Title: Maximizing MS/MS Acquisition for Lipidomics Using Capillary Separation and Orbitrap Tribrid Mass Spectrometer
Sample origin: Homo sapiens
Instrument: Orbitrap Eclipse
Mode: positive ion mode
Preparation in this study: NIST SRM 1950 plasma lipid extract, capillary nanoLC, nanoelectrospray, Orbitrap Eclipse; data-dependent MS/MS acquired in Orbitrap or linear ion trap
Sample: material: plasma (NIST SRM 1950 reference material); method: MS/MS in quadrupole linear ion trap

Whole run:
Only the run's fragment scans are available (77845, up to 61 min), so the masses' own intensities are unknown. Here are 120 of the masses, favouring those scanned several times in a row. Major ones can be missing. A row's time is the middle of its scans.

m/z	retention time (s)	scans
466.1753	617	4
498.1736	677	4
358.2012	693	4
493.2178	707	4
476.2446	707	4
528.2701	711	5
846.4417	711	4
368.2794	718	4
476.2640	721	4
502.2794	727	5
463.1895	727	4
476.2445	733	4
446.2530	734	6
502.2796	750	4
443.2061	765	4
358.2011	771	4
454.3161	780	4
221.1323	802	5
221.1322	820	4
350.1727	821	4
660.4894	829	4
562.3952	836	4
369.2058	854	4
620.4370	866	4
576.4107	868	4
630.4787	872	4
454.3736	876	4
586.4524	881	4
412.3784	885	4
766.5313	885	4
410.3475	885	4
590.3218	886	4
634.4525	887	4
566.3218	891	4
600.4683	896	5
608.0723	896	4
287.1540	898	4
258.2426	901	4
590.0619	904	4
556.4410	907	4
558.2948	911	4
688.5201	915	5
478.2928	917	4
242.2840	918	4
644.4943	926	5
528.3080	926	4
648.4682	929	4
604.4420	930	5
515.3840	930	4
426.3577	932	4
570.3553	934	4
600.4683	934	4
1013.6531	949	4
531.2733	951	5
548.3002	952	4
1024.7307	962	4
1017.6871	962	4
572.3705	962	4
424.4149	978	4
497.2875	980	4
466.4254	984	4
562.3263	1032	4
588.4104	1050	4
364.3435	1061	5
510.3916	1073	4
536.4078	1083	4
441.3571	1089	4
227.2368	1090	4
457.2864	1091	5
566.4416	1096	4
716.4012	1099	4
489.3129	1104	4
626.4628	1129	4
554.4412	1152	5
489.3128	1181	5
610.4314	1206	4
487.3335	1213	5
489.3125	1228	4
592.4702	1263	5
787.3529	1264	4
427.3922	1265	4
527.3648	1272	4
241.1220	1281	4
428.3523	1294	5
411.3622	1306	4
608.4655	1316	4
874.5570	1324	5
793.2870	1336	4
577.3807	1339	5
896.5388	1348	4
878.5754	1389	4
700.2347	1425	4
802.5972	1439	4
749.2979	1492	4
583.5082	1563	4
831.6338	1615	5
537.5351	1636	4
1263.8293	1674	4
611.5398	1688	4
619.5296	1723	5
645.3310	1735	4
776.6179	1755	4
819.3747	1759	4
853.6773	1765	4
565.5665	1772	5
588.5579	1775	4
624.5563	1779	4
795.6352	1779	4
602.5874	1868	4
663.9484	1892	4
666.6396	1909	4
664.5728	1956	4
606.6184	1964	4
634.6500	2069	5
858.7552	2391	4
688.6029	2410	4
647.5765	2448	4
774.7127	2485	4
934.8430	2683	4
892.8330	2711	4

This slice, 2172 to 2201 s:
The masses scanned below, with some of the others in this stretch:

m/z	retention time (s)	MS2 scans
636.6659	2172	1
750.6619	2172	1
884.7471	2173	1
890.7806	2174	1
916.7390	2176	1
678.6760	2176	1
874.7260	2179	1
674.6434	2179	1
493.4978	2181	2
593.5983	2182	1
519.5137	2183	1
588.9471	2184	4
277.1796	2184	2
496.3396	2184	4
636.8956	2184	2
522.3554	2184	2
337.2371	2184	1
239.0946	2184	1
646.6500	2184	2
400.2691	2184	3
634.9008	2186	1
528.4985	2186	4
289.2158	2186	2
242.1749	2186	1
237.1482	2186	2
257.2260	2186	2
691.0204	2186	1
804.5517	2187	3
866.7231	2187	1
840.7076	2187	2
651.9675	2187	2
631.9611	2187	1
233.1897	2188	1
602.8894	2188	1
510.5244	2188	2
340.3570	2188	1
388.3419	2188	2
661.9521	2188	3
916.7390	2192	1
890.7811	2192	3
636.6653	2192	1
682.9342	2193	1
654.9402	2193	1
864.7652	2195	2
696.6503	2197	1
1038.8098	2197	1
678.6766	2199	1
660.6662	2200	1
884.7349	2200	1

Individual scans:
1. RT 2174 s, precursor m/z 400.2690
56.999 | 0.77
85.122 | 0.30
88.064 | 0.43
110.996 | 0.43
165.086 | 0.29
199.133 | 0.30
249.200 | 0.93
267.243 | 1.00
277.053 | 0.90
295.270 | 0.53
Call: Tentative composition C21H38NO6+. This scan alone may not settle the call. Much of the strong signal is not assigned to this ion.

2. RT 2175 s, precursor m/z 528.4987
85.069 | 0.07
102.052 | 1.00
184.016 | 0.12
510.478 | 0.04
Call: Tentative composition C32H66NO4+. Much of the strong signal is not assigned to this ion.

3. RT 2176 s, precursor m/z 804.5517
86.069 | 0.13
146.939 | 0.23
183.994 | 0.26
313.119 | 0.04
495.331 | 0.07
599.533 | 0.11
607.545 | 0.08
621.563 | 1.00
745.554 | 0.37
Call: Ion C44H80NNaO8P+, likely [M+Na]+ of C44H80NO8P; structure open. This scan alone may not settle the call. Estimated probability 0.83.
Peaks: m/z 607.545 C42H71O2+

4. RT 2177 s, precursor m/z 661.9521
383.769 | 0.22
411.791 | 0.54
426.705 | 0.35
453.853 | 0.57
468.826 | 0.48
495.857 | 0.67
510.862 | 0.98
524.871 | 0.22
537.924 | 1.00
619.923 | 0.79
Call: Likely inorganic or metal-containing ion. Estimated probability 0.65.

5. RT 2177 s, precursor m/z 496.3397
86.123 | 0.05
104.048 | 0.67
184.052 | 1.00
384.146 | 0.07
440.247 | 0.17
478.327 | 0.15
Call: Tentative composition C24H51NO7P+. Estimated probability 0.70.
Peaks: m/z 478.327 C24H49NO6P+ (loss of H2O)

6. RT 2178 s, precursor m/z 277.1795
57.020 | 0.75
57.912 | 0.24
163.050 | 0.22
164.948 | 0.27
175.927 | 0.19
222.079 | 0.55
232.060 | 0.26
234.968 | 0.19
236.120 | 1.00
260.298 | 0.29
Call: Tentative composition C17H25O3+. Another ion of the same compound would help confirm this. Much of the strong signal is not assigned to this ion.

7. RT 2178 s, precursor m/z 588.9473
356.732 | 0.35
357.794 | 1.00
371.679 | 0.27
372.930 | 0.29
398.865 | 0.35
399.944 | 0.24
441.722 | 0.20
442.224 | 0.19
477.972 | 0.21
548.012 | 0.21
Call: Likely inorganic or metal-containing ion. Estimated probability 0.65.

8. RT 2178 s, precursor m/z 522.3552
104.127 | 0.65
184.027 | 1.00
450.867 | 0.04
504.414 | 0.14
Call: Tentative composition C26H53NO7P+. Estimated probability 0.66. Class: Glycerophospholipids.
Peaks: m/z 184.027 C8H9O3P+•

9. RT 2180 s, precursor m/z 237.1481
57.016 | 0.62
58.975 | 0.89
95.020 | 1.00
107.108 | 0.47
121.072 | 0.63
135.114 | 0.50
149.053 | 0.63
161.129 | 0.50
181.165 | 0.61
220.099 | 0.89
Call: Not annotated.

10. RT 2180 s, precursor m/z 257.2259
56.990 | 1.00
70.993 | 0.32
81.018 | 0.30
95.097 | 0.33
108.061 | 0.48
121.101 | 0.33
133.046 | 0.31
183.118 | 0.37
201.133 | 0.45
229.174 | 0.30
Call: Not annotated.

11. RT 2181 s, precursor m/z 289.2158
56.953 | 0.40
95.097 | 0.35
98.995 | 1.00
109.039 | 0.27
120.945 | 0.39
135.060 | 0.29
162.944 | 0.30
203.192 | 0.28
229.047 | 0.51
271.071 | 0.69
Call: No annotation.

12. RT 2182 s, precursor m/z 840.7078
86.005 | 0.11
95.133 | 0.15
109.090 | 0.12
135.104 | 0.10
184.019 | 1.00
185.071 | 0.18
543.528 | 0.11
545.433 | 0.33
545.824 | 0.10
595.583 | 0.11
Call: Tentative composition C53H94NO6+. Much of the strong signal is not assigned to this ion.

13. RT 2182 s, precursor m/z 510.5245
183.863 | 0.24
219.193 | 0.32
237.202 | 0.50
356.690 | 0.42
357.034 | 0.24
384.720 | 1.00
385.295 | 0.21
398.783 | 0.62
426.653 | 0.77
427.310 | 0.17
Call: Tentative composition C33H68NO2+. Much of the strong signal is not assigned to this ion.

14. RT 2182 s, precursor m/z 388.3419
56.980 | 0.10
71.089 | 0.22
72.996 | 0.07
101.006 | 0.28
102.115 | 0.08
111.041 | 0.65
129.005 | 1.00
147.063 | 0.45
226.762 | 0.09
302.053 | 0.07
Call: Tentative composition C22H46NO4+. Much of the strong signal is not assigned to this ion.

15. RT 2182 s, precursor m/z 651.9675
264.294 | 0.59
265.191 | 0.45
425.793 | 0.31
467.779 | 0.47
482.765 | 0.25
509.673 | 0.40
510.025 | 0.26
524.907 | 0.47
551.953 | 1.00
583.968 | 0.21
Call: Likely inorganic or metal-containing ion. Estimated probability 0.65.

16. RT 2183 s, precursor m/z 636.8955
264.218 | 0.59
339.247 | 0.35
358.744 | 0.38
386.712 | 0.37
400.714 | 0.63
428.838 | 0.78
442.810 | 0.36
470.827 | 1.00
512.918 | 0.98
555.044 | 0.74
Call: Likely inorganic or metal-containing ion. Estimated probability 0.65.

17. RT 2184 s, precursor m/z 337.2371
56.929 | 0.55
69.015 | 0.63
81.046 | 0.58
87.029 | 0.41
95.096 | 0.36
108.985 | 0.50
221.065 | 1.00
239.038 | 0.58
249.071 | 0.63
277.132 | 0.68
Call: Tentative composition C20H33O4+. Much of the strong signal is not assigned to this ion.

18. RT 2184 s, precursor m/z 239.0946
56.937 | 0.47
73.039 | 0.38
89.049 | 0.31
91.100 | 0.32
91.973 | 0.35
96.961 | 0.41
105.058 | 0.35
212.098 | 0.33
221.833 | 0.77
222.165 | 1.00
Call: No confident match or formula.

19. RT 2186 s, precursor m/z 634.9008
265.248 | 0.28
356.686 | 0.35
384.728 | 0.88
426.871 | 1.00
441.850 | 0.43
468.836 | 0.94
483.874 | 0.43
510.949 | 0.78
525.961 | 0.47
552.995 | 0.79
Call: Likely inorganic or metal-containing ion. Estimated probability 0.65.

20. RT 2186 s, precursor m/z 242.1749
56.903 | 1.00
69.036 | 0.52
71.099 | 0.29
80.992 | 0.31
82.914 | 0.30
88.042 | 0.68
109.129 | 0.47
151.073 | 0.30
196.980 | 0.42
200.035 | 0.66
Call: No annotation.

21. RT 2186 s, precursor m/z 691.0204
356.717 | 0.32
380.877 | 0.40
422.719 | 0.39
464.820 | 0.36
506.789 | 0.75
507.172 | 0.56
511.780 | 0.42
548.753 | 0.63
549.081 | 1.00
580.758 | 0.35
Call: Likely inorganic or metal-containing ion. Estimated probability 0.65.

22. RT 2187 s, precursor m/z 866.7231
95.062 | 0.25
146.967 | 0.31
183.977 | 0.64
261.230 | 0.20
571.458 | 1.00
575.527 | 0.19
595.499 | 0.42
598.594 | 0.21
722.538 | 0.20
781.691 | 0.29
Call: Composition C55H96NO6+; not identified further.

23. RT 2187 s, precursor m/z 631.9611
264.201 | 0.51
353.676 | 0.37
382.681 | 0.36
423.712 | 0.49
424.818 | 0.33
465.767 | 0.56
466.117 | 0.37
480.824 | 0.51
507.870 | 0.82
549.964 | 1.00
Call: Likely inorganic or metal-containing ion. Estimated probability 0.65.

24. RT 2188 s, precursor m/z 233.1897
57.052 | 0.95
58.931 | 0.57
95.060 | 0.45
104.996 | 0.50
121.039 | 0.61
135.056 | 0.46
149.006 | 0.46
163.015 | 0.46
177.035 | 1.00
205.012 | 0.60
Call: Unassigned.

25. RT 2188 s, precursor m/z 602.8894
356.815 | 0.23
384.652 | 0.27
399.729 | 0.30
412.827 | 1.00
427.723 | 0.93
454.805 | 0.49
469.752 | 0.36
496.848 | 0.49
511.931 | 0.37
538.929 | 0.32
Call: Likely inorganic or metal-containing ion. Estimated probability 0.65.

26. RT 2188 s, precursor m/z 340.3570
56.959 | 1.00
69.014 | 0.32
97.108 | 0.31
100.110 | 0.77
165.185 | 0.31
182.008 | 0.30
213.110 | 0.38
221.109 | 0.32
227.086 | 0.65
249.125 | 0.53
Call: No annotation.

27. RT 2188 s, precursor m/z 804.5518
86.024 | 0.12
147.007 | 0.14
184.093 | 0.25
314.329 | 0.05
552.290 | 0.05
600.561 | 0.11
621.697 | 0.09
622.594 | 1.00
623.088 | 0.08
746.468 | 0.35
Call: Composition C44H80NNaO8P+; not identified further. This scan alone may not settle the call.

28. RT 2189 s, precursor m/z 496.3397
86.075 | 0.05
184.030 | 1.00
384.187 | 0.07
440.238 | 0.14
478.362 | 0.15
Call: Composition C24H51NO7P+; not identified further. This scan alone may not settle the call.

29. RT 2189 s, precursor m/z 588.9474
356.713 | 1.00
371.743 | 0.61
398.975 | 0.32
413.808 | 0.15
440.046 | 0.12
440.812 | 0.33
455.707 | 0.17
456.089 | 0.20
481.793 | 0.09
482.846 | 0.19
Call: Likely inorganic or metal-containing ion. Estimated probability 0.65.

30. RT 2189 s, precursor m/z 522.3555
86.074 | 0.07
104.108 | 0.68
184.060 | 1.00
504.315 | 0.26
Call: Tentative composition C26H53NO7P+. Estimated probability 0.89. Class: Glycerophospholipids.
Peaks: m/z 184.060 C8H10NO4+

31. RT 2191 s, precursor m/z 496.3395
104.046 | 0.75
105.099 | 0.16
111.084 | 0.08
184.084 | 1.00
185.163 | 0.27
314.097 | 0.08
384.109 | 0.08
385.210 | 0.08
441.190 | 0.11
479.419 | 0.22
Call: Tentative composition C24H51NO7P+. This scan alone may not settle the call. Much of the strong signal is not assigned to this ion.

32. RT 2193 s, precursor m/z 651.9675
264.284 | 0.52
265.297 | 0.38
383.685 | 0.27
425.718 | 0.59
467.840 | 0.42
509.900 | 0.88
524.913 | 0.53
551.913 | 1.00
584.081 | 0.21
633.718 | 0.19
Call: Likely inorganic or metal-containing ion. Estimated probability 0.65.

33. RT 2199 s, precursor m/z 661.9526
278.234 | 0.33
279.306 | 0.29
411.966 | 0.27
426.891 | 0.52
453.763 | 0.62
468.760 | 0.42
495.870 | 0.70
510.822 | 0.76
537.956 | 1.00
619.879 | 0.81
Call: Likely inorganic or metal-containing ion. Estimated probability 0.65.

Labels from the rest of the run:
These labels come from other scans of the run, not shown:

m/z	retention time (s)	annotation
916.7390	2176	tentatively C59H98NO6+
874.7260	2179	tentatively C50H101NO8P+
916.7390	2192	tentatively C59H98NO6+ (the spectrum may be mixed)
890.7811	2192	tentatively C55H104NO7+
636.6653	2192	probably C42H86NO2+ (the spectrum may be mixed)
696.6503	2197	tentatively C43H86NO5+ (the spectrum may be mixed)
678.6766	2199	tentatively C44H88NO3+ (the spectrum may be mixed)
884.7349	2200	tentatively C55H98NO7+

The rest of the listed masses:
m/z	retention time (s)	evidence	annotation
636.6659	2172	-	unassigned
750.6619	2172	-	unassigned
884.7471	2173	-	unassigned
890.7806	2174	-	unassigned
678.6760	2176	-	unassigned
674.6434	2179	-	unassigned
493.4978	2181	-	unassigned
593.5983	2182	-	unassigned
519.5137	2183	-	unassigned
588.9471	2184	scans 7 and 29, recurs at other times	probably an inorganic or metal-containing ion (perhaps background, or a peak's tail)
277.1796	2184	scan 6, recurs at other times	tentatively C17H25O3+ (the spectrum may be mixed) (perhaps background, or a peak's tail)
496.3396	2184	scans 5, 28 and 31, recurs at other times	tentatively C24H51NO7P+ (perhaps background, or a peak's tail)
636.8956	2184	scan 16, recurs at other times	probably an inorganic or metal-containing ion (perhaps background, or a peak's tail)
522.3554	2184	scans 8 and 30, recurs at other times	tentatively C26H53NO7P+ (perhaps background, or a peak's tail)
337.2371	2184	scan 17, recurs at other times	tentatively C20H33O4+ (the spectrum may be mixed) (perhaps background, or a peak's tail)
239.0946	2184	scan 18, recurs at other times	unassigned (perhaps background, or a peak's tail)
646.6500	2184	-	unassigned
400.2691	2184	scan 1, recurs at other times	tentatively C21H38NO6+ (the spectrum may be mixed) (perhaps background, or a peak's tail)
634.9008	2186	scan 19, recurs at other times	probably an inorganic or metal-containing ion (perhaps background, or a peak's tail)
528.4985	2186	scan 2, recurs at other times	tentatively C32H66NO4+ (the spectrum may be mixed) (perhaps background, or a peak's tail)
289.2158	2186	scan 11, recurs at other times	unassigned (perhaps background, or a peak's tail)
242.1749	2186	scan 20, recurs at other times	unassigned (perhaps background, or a peak's tail)
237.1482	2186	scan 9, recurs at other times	unassigned (perhaps background, or a peak's tail)
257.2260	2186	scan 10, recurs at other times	unassigned (perhaps background, or a peak's tail)
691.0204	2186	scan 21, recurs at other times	probably an inorganic or metal-containing ion (perhaps background, or a peak's tail)
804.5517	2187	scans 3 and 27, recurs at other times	probably C44H80NO8P [M+Na]+ (perhaps background, or a peak's tail)
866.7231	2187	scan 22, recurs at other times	probably C55H96NO6+ (perhaps background, or a peak's tail)
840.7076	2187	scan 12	tentatively C53H94NO6+ (the spectrum may be mixed)
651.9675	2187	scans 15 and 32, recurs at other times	probably an inorganic or metal-containing ion (perhaps background, or a peak's tail)
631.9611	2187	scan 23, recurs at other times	probably an inorganic or metal-containing ion (perhaps background, or a peak's tail)
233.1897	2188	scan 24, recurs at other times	unassigned (perhaps background, or a peak's tail)
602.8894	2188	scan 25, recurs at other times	probably an inorganic or metal-containing ion (perhaps background, or a peak's tail)
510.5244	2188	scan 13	tentatively C33H68NO2+ (the spectrum may be mixed)
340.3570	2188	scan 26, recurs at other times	unassigned (perhaps background, or a peak's tail)
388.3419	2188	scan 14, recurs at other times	tentatively C22H46NO4+ (the spectrum may be mixed) (perhaps background, or a peak's tail)
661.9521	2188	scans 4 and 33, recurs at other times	probably an inorganic or metal-containing ion (perhaps background, or a peak's tail)
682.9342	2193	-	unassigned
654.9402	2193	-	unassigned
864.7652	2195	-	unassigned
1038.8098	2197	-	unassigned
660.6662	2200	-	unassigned